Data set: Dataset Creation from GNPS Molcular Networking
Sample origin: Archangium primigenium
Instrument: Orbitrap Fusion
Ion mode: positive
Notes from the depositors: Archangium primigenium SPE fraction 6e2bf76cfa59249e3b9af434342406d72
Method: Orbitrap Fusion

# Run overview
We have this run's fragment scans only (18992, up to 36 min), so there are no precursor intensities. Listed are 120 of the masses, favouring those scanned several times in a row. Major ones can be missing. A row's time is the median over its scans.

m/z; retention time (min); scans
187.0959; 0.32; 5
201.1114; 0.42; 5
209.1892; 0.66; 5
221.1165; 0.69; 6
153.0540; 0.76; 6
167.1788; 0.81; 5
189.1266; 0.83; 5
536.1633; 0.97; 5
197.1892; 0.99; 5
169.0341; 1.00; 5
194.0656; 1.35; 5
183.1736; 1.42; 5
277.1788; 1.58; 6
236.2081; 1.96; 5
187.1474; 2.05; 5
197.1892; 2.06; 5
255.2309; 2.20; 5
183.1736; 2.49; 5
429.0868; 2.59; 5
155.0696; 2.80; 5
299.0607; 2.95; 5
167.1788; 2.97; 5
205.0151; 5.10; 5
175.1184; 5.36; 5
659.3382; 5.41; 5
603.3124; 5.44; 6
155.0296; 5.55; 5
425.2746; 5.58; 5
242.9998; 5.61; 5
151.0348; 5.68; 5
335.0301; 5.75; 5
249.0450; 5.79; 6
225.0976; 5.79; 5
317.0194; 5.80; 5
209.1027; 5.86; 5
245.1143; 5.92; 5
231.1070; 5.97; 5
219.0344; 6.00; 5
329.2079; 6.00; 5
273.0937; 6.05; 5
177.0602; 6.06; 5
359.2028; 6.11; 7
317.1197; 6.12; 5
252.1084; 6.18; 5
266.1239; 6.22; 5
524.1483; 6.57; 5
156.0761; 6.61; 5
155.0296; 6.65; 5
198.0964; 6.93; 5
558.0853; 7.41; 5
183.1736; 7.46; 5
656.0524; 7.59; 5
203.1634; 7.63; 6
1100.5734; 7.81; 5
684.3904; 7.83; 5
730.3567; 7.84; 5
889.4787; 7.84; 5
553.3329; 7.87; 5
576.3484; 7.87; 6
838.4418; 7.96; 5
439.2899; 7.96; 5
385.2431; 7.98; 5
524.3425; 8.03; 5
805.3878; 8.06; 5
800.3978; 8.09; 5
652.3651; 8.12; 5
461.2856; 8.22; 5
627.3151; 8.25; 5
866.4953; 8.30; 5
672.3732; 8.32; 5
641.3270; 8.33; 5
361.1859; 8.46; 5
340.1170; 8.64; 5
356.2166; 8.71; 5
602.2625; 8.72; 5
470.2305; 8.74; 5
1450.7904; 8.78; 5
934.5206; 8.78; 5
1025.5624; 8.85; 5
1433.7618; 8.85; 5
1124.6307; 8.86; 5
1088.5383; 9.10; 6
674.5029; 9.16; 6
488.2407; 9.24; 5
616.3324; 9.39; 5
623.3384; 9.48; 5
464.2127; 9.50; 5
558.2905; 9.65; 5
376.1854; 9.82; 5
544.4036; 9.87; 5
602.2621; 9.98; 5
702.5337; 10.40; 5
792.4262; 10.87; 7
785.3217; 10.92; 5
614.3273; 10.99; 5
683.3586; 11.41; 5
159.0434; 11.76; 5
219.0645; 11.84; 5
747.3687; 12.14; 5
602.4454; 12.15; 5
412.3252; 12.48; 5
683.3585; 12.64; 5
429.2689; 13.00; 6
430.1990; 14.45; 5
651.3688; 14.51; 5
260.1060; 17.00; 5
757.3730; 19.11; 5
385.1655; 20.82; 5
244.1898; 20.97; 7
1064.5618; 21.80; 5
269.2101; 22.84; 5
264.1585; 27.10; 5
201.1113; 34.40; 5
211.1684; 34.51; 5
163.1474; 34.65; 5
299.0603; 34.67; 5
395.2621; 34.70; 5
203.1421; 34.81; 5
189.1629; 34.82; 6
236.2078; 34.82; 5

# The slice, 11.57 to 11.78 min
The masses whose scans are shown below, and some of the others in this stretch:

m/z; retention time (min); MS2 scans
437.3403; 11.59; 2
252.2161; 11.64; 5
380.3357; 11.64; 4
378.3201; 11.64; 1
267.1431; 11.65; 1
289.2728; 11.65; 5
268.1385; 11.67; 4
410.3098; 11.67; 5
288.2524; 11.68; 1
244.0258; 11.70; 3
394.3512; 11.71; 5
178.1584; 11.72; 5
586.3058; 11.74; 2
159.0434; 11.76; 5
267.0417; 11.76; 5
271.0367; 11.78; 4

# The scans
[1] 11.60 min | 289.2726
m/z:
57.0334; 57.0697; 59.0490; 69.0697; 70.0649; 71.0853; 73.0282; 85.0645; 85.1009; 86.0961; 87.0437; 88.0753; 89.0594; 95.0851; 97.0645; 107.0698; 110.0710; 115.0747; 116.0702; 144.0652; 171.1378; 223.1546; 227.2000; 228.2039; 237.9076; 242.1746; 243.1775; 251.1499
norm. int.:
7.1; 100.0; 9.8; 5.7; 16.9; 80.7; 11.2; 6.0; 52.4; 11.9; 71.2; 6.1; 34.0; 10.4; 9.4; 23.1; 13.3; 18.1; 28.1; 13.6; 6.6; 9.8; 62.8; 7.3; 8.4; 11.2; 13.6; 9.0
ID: Small ions: 107.0698 C4H11O3+, 89.0594 C4H9O2+, 88.0753 C4H10NO+, 87.0437 C4H7O2+, 86.0961 C5H12N+, 85.1009 C6H13+, 85.0645 C5H9O+, 73.0282 C3H5O2+, 71.0853 C5H11+, 70.0649 C4H8N+, 69.0697 C5H9+, 59.0490 C3H7O+, 57.0697 C4H9+, 57.0334 C3H5O+. Commonly read as 89.0594 (polyethylene glycol unit), 70.0649 (proline immonium), though other structures fit. Formula: undetermined. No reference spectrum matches.

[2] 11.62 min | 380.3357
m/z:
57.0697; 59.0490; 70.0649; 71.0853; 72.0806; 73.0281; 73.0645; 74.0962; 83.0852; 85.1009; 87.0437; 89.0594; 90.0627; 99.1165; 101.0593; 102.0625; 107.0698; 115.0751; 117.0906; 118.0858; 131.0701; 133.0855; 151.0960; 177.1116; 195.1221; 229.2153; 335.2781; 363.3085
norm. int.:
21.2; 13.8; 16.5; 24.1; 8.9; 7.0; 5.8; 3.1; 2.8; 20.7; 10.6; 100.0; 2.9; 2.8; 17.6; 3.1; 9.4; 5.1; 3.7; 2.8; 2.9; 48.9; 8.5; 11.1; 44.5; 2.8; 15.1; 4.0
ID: Likely 3,6,9,12-Tetraoxatetracosan-1-ol, CCCCCCCCCCCCOCCOCCOCCOCCO or a close isomer (C20H42O5, [M+NH4]+). (p = 0.77). Class: Organooxygen compounds.
Fragment ions:
- 57.0697 C4H9+
- 59.0490 C3H7O+
- 71.0853 C5H11+
- 73.0281 C3H5O2+
- 73.0645 C4H9O+
- 85.1009 C6H13+
- 87.0437 C4H7O2+
- 101.0593 C5H9O2+
- 107.0698 C4H11O3+
- 115.0751 C6H11O2+
- 151.0960 C6H15O4+
- 195.1221 C8H19O5+
- 335.2781 C18H39O5+ (C2H7N lost)

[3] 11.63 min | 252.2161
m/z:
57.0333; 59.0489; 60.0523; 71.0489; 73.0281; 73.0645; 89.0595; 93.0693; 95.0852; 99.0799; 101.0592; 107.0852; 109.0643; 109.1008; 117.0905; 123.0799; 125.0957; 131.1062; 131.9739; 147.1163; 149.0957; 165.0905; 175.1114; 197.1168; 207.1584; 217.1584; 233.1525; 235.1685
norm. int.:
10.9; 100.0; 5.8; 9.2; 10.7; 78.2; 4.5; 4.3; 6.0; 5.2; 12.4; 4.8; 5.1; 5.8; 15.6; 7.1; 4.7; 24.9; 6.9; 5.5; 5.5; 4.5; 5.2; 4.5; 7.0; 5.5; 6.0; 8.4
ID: C12H30NO4+; most likely C12H26O4 as [M+NH4]+. No structure assigned. (p = 0.95). Class: Organooxygen compounds.
Fragment ions:
- 57.0333 C3H5O+
- 59.0489 C3H7O+
- 71.0489 C4H7O+
- 73.0281 C3H5O2+
- 73.0645 C4H9O+
- 89.0595 C4H9O2+
- 93.0693 C7H9+
- 95.0852 C7H11+
- 99.0799 C6H11O+
- 101.0592 C5H9O2+
- 107.0852 C8H11+
- 109.0643 C7H9O+
- 109.1008 C8H13+
- 117.0905 C6H13O2+
- 123.0799 C8H11O+
- 125.0957 C8H13O+
- 131.1062 C7H15O2+
- 207.1584 C10H23O4+ (C2H7N lost)

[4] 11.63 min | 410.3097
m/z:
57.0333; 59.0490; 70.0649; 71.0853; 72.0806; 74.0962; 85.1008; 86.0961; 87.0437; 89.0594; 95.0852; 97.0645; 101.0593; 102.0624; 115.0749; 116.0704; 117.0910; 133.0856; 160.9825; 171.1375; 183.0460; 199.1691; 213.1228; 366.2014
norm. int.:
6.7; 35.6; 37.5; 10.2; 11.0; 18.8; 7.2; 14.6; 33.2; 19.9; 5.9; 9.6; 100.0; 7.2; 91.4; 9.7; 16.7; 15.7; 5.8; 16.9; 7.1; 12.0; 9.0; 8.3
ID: Ion formula probably C20H44NO7+. (p = 0.55).
Fragment ions:
- 57.0333 C3H5O+
- 59.0490 C3H7O+
- 71.0853 C5H11+
- 85.1008 C6H13+
- 87.0437 C4H7O2+
- 89.0594 C4H9O2+
- 95.0852 C7H11+
- 97.0645 C6H9O+
- 101.0593 C5H9O2+
- 115.0749 C6H11O2+
- 117.0910 C6H13O2+
- 133.0856 C6H13O3+
- 171.1375 C10H19O2+
- 199.1691 C12H23O2+

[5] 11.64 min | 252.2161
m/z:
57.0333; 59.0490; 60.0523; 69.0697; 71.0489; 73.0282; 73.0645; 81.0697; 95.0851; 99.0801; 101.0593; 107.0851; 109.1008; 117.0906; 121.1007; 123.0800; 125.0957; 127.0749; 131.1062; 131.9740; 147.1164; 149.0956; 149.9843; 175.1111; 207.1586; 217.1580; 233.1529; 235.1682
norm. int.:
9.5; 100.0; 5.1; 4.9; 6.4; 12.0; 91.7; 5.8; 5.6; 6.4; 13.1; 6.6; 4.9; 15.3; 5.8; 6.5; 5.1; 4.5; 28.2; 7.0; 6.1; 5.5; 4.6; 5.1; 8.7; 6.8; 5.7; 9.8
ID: C12H30NO4+; most likely C12H26O4 as [M+NH4]+. No structure assigned. (p = 0.96). Class: Organooxygen compounds.
Fragment ions:
- 57.0333 C3H5O+
- 59.0490 C3H7O+
- 69.0697 C5H9+
- 71.0489 C4H7O+
- 73.0282 C3H5O2+
- 73.0645 C4H9O+
- 81.0697 C6H9+
- 95.0851 C7H11+
- 99.0801 C6H11O+
- 101.0593 C5H9O2+
- 107.0851 C8H11+
- 109.1008 C8H13+
- 117.0906 C6H13O2+
- 121.1007 C9H13+
- 123.0800 C8H11O+
- 125.0957 C8H13O+
- 127.0749 C7H11O2+
- 131.1062 C7H15O2+
- 207.1586 C10H23O4+ (C2H7N lost)

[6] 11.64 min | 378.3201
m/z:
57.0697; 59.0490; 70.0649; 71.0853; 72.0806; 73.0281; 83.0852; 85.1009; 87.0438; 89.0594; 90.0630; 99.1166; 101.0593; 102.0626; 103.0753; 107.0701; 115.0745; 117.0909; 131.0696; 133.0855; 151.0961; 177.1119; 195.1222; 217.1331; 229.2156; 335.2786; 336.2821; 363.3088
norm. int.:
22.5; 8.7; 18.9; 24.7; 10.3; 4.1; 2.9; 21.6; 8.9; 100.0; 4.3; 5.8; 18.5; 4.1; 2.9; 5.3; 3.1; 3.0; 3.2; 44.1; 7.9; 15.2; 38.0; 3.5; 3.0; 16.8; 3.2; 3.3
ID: Composition C20H44NO5+; not identified further. (p = 0.99). Class: Organooxygen compounds.
Fragment ions:
- 57.0697 C4H9+
- 59.0490 C3H7O+
- 71.0853 C5H11+
- 73.0281 C3H5O2+
- 85.1009 C6H13+
- 87.0438 C4H7O2+
- 99.1166 C7H15+
- 101.0593 C5H9O2+
- 107.0701 C4H11O3+
- 151.0961 C6H15O4+
- 195.1222 C8H19O5+
- 335.2786 C18H39O5+ (C2H5N lost)

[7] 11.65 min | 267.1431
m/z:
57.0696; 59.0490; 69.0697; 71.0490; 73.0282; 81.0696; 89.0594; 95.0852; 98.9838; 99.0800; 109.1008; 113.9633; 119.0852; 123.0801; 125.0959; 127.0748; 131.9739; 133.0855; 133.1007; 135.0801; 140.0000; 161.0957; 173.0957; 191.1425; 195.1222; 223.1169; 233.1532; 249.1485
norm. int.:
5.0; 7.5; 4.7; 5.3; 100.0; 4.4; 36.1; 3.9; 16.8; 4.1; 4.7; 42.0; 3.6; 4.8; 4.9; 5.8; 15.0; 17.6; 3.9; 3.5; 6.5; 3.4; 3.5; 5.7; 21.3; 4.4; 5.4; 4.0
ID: C11H23O7+; most likely C11H22O7 as [M+H]+. No structure assigned. (p = 0.80).
Fragment ions:
- 57.0696 C4H9+
- 59.0490 C3H7O+
- 69.0697 C5H9+
- 71.0490 C4H7O+
- 73.0282 C3H5O2+
- 81.0696 C6H9+
- 89.0594 C4H9O2+
- 99.0800 C6H11O+
- 109.1008 C8H13+
- 123.0801 C8H11O+
- 125.0959 C8H13O+
- 127.0748 C7H11O2+
- 133.0855 C6H13O3+
- 195.1222 C8H19O5+ (C3H4O2 lost)
- 223.1169 C9H19O6+ (C2H4O lost)

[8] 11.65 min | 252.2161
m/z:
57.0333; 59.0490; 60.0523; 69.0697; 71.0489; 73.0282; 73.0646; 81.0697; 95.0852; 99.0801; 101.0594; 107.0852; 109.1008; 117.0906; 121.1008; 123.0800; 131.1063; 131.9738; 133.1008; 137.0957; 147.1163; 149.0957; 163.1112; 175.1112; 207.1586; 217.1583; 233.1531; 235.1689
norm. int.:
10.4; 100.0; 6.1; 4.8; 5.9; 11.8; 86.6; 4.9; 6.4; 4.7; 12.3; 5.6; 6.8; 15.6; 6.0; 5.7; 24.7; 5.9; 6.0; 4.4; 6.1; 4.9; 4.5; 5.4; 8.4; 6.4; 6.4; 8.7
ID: C12H30NO4+; most likely C12H26O4 as [M+NH4]+. No structure assigned. (p = 0.96). Class: Organooxygen compounds.
Fragment ions:
- 57.0333 C3H5O+
- 59.0490 C3H7O+
- 69.0697 C5H9+
- 71.0489 C4H7O+
- 73.0282 C3H5O2+
- 73.0646 C4H9O+
- 81.0697 C6H9+
- 95.0852 C7H11+
- 99.0801 C6H11O+
- 101.0594 C5H9O2+
- 107.0852 C8H11+
- 109.1008 C8H13+
- 117.0906 C6H13O2+
- 121.1008 C9H13+
- 123.0800 C8H11O+
- 131.1063 C7H15O2+
- 133.1008 C10H13+
- 137.0957 C9H13O+
- 207.1586 C10H23O4+ (C2H7N lost)

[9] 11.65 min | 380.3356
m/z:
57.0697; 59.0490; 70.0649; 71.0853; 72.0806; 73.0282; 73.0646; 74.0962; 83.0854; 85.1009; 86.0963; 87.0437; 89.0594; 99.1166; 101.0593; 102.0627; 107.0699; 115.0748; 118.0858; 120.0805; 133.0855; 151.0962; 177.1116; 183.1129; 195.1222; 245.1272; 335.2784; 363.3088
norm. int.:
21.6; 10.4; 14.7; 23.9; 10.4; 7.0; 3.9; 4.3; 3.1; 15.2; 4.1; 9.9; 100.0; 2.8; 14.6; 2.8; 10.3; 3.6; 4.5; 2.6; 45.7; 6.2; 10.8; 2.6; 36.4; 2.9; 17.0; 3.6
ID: Composition C20H46NO5+; not identified further. (p = 1.00). Class: Organooxygen compounds.
Fragment ions:
- 57.0697 C4H9+
- 59.0490 C3H7O+
- 71.0853 C5H11+
- 73.0282 C3H5O2+
- 85.1009 C6H13+
- 87.0437 C4H7O2+
- 101.0593 C5H9O2+
- 107.0699 C4H11O3+
- 151.0962 C6H15O4+
- 195.1222 C8H19O5+
- 335.2784 C18H39O5+ (C2H7N lost)

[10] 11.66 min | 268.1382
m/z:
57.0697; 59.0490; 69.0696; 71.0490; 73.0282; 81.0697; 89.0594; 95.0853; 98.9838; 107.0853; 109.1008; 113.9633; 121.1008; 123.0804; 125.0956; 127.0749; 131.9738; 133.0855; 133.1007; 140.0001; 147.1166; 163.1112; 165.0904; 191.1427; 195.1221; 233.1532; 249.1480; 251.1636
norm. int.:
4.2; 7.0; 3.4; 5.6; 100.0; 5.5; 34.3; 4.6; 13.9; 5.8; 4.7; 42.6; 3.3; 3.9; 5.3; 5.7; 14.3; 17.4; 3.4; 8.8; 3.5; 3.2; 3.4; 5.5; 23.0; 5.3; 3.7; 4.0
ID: C10H22NO7+; most likely C10H18O7 as [M+NH4]+. No structure assigned. (p = 0.91).
Fragment ions:
- 57.0697 C4H9+
- 59.0490 C3H7O+
- 71.0490 C4H7O+
- 73.0282 C3H5O2+
- 81.0697 C6H9+
- 89.0594 C4H9O2+
- 95.0853 C7H11+
- 107.0853 C8H11+
- 109.1008 C8H13+
- 125.0956 C8H13O+
- 127.0749 C7H11O2+
- 133.0855 C6H13O3+
- 195.1221 C8H19O5+ (C2H3NO2 lost)

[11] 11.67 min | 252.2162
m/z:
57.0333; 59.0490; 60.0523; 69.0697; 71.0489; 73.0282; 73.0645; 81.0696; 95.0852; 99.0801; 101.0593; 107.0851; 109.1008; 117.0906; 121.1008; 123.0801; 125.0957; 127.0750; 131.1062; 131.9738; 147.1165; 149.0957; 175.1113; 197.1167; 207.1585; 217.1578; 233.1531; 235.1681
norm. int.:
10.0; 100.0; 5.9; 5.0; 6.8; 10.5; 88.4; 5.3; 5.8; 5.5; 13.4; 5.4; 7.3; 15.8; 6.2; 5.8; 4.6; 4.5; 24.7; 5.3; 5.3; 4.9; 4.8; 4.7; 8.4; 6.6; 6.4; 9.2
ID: C12H30NO4+; most likely C12H26O4 as [M+NH4]+. No structure assigned. (p = 0.96). Class: Organooxygen compounds.
Fragment ions:
- 57.0333 C3H5O+
- 59.0490 C3H7O+
- 69.0697 C5H9+
- 71.0489 C4H7O+
- 73.0282 C3H5O2+
- 73.0645 C4H9O+
- 81.0696 C6H9+
- 95.0852 C7H11+
- 99.0801 C6H11O+
- 101.0593 C5H9O2+
- 107.0851 C8H11+
- 109.1008 C8H13+
- 117.0906 C6H13O2+
- 121.1008 C9H13+
- 123.0801 C8H11O+
- 125.0957 C8H13O+
- 127.0750 C7H11O2+
- 131.1062 C7H15O2+
- 207.1585 C10H23O4+ (C2H7N lost)

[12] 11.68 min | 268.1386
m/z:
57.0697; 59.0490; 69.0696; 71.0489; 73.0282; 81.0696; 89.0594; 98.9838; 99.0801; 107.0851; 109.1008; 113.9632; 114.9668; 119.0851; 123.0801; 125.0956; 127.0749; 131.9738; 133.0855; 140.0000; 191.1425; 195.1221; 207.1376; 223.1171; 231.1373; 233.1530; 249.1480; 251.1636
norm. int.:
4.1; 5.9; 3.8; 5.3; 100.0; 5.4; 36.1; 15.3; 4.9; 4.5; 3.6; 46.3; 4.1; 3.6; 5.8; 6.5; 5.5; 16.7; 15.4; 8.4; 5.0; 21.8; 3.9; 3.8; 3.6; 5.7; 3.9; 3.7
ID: C10H22NO7+; most likely C10H18O7 as [M+NH4]+. No structure assigned. (p = 0.91).
Fragment ions:
- 57.0697 C4H9+
- 59.0490 C3H7O+
- 71.0489 C4H7O+
- 73.0282 C3H5O2+
- 81.0696 C6H9+
- 89.0594 C4H9O2+
- 99.0801 C6H11O+
- 107.0851 C8H11+
- 123.0801 C8H11O+
- 125.0956 C8H13O+
- 127.0749 C7H11O2+
- 133.0855 C6H13O3+
- 195.1221 C8H19O5+ (C2H3NO2 lost)

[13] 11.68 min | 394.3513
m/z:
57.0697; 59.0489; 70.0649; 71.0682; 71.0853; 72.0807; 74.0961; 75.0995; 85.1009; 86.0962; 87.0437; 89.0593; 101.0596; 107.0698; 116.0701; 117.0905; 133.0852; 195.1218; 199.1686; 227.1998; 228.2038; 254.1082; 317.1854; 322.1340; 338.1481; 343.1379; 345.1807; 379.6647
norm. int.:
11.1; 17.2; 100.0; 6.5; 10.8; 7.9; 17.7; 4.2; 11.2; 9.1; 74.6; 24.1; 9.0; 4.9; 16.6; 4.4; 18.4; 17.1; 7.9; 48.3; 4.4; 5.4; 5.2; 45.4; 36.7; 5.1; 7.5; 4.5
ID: Ion formula probably C21H48NO5+. (p = 0.55).
Fragment ions:
- 57.0697 C4H9+
- 59.0489 C3H7O+
- 71.0853 C5H11+
- 85.1009 C6H13+
- 87.0437 C4H7O2+
- 101.0596 C5H9O2+
- 107.0698 C4H11O3+
- 117.0905 C6H13O2+
- 195.1218 C8H19O5+
- 199.1686 C12H23O2+

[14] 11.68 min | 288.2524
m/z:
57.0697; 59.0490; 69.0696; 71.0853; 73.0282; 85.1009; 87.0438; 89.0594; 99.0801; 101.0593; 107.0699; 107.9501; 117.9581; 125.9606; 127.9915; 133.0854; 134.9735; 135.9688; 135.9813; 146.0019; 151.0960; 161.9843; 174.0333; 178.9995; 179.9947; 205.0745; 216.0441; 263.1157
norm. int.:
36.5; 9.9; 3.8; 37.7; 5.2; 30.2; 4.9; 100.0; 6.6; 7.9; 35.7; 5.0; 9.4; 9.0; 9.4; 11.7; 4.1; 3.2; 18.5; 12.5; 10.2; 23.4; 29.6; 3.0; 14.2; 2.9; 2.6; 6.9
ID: Composition C16H34NO3+; not identified further. (p = 0.98).
Fragment ions:
- 57.0697 C4H9+
- 59.0490 C3H7O+
- 71.0853 C5H11+
- 73.0282 C3H5O2+
- 85.1009 C6H13+
- 87.0438 C4H7O2+
- 99.0801 C6H11O+
- 101.0593 C5H9O2+
- 107.0699 C4H11O3+

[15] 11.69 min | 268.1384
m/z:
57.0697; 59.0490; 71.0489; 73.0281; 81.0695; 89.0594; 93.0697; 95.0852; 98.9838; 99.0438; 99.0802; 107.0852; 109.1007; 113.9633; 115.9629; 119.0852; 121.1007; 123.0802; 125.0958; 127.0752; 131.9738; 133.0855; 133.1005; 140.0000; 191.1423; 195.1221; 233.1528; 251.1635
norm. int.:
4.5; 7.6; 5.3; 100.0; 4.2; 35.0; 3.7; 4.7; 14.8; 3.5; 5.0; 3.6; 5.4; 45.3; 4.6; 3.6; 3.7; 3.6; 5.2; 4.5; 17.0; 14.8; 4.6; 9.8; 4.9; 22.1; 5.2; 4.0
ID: C10H22NO7+; most likely C10H18O7 as [M+NH4]+. No structure assigned. (p = 0.91).
Fragment ions:
- 57.0697 C4H9+
- 59.0490 C3H7O+
- 71.0489 C4H7O+
- 73.0281 C3H5O2+
- 81.0695 C6H9+
- 89.0594 C4H9O2+
- 95.0852 C7H11+
- 99.0802 C6H11O+
- 109.1007 C8H13+
- 125.0958 C8H13O+
- 127.0752 C7H11O2+
- 133.0855 C6H13O3+
- 195.1221 C8H19O5+ (C2H3NO2 lost)

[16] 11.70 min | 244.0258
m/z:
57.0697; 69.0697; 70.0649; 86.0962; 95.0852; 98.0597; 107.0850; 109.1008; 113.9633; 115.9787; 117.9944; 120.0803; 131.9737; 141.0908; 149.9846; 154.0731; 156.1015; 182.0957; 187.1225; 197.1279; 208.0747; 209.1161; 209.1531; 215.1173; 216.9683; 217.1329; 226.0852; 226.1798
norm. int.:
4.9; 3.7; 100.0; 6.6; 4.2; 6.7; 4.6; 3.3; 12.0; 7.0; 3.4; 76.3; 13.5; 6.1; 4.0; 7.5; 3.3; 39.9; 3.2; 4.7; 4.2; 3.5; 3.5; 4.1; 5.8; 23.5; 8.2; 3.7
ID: Small ions: 120.0803 C8H10N+, 98.0597 C5H8NO+, 70.0649 C4H8N+. Commonly read as 120.0803 (phenylalanine immonium), 70.0649 (proline immonium), though other structures fit. Formula: undetermined. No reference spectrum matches.

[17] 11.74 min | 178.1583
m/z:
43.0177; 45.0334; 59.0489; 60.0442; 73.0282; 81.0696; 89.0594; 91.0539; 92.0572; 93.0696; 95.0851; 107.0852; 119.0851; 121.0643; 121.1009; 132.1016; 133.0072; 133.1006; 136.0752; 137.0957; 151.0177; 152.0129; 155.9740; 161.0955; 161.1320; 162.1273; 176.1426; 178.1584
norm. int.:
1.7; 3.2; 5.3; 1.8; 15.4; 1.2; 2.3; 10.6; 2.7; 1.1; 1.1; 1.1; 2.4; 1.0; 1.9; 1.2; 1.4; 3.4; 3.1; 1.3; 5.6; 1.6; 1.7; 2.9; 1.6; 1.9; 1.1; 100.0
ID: C12H20N+; most likely C12H19N as [M+H]+. No structure assigned.

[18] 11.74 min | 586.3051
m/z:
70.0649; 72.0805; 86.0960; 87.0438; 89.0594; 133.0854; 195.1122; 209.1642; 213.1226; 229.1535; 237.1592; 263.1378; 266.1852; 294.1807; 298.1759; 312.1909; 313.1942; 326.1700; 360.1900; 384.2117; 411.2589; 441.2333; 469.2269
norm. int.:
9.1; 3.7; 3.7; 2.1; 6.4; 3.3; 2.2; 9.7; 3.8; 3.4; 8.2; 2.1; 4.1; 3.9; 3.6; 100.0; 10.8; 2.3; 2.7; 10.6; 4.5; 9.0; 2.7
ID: C26H44N5O10+; most likely C26H43N5O10 as [M+H]+. No structure assigned. (p = 0.74).
Fragment ions:
- 70.0649 C4H8N+
- 89.0594 C4H9O2+
- 209.1642 C12H21N2O+
- 237.1592 C13H21N2O2+
- 266.1852 C14H24N3O2+
- 312.1909 C15H26N3O4+
- 384.2117 C18H30N3O6+
- 411.2589 C20H35N4O5+
- 441.2333 C20H33N4O7+

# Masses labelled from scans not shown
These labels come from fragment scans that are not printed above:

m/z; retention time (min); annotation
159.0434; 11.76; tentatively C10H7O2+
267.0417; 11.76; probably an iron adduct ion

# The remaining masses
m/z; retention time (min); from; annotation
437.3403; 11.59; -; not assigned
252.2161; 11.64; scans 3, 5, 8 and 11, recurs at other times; probably C12H26O4 [M+NH4]+ (perhaps background, or a peak's tail)
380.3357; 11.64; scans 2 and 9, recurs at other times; likely 3,6,9,12-Tetraoxatetracosan-1-ol or an isomer, C20H42O5 [M+NH4]+, usually a lab contaminant (perhaps background, or a peak's tail)
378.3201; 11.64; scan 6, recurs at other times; C20H44NO5+ (perhaps background, or a peak's tail)
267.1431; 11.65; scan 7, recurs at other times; probably C11H22O7 [M+H]+ (perhaps background, or a peak's tail)
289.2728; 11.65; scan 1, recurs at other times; not assigned (perhaps background, or a peak's tail)
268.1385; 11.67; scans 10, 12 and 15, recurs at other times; probably C10H18O7 [M+NH4]+ (perhaps background, or a peak's tail)
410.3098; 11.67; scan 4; tentatively C20H44NO7+
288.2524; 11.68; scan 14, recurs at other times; C16H34NO3+ (perhaps background, or a peak's tail)
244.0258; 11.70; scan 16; not assigned
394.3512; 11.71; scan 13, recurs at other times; tentatively C21H48NO5+ (perhaps background, or a peak's tail)
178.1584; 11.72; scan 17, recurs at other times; probably C12H19N [M+H]+ (perhaps background, or a peak's tail)
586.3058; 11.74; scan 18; probably C26H43N5O10 [M+H]+
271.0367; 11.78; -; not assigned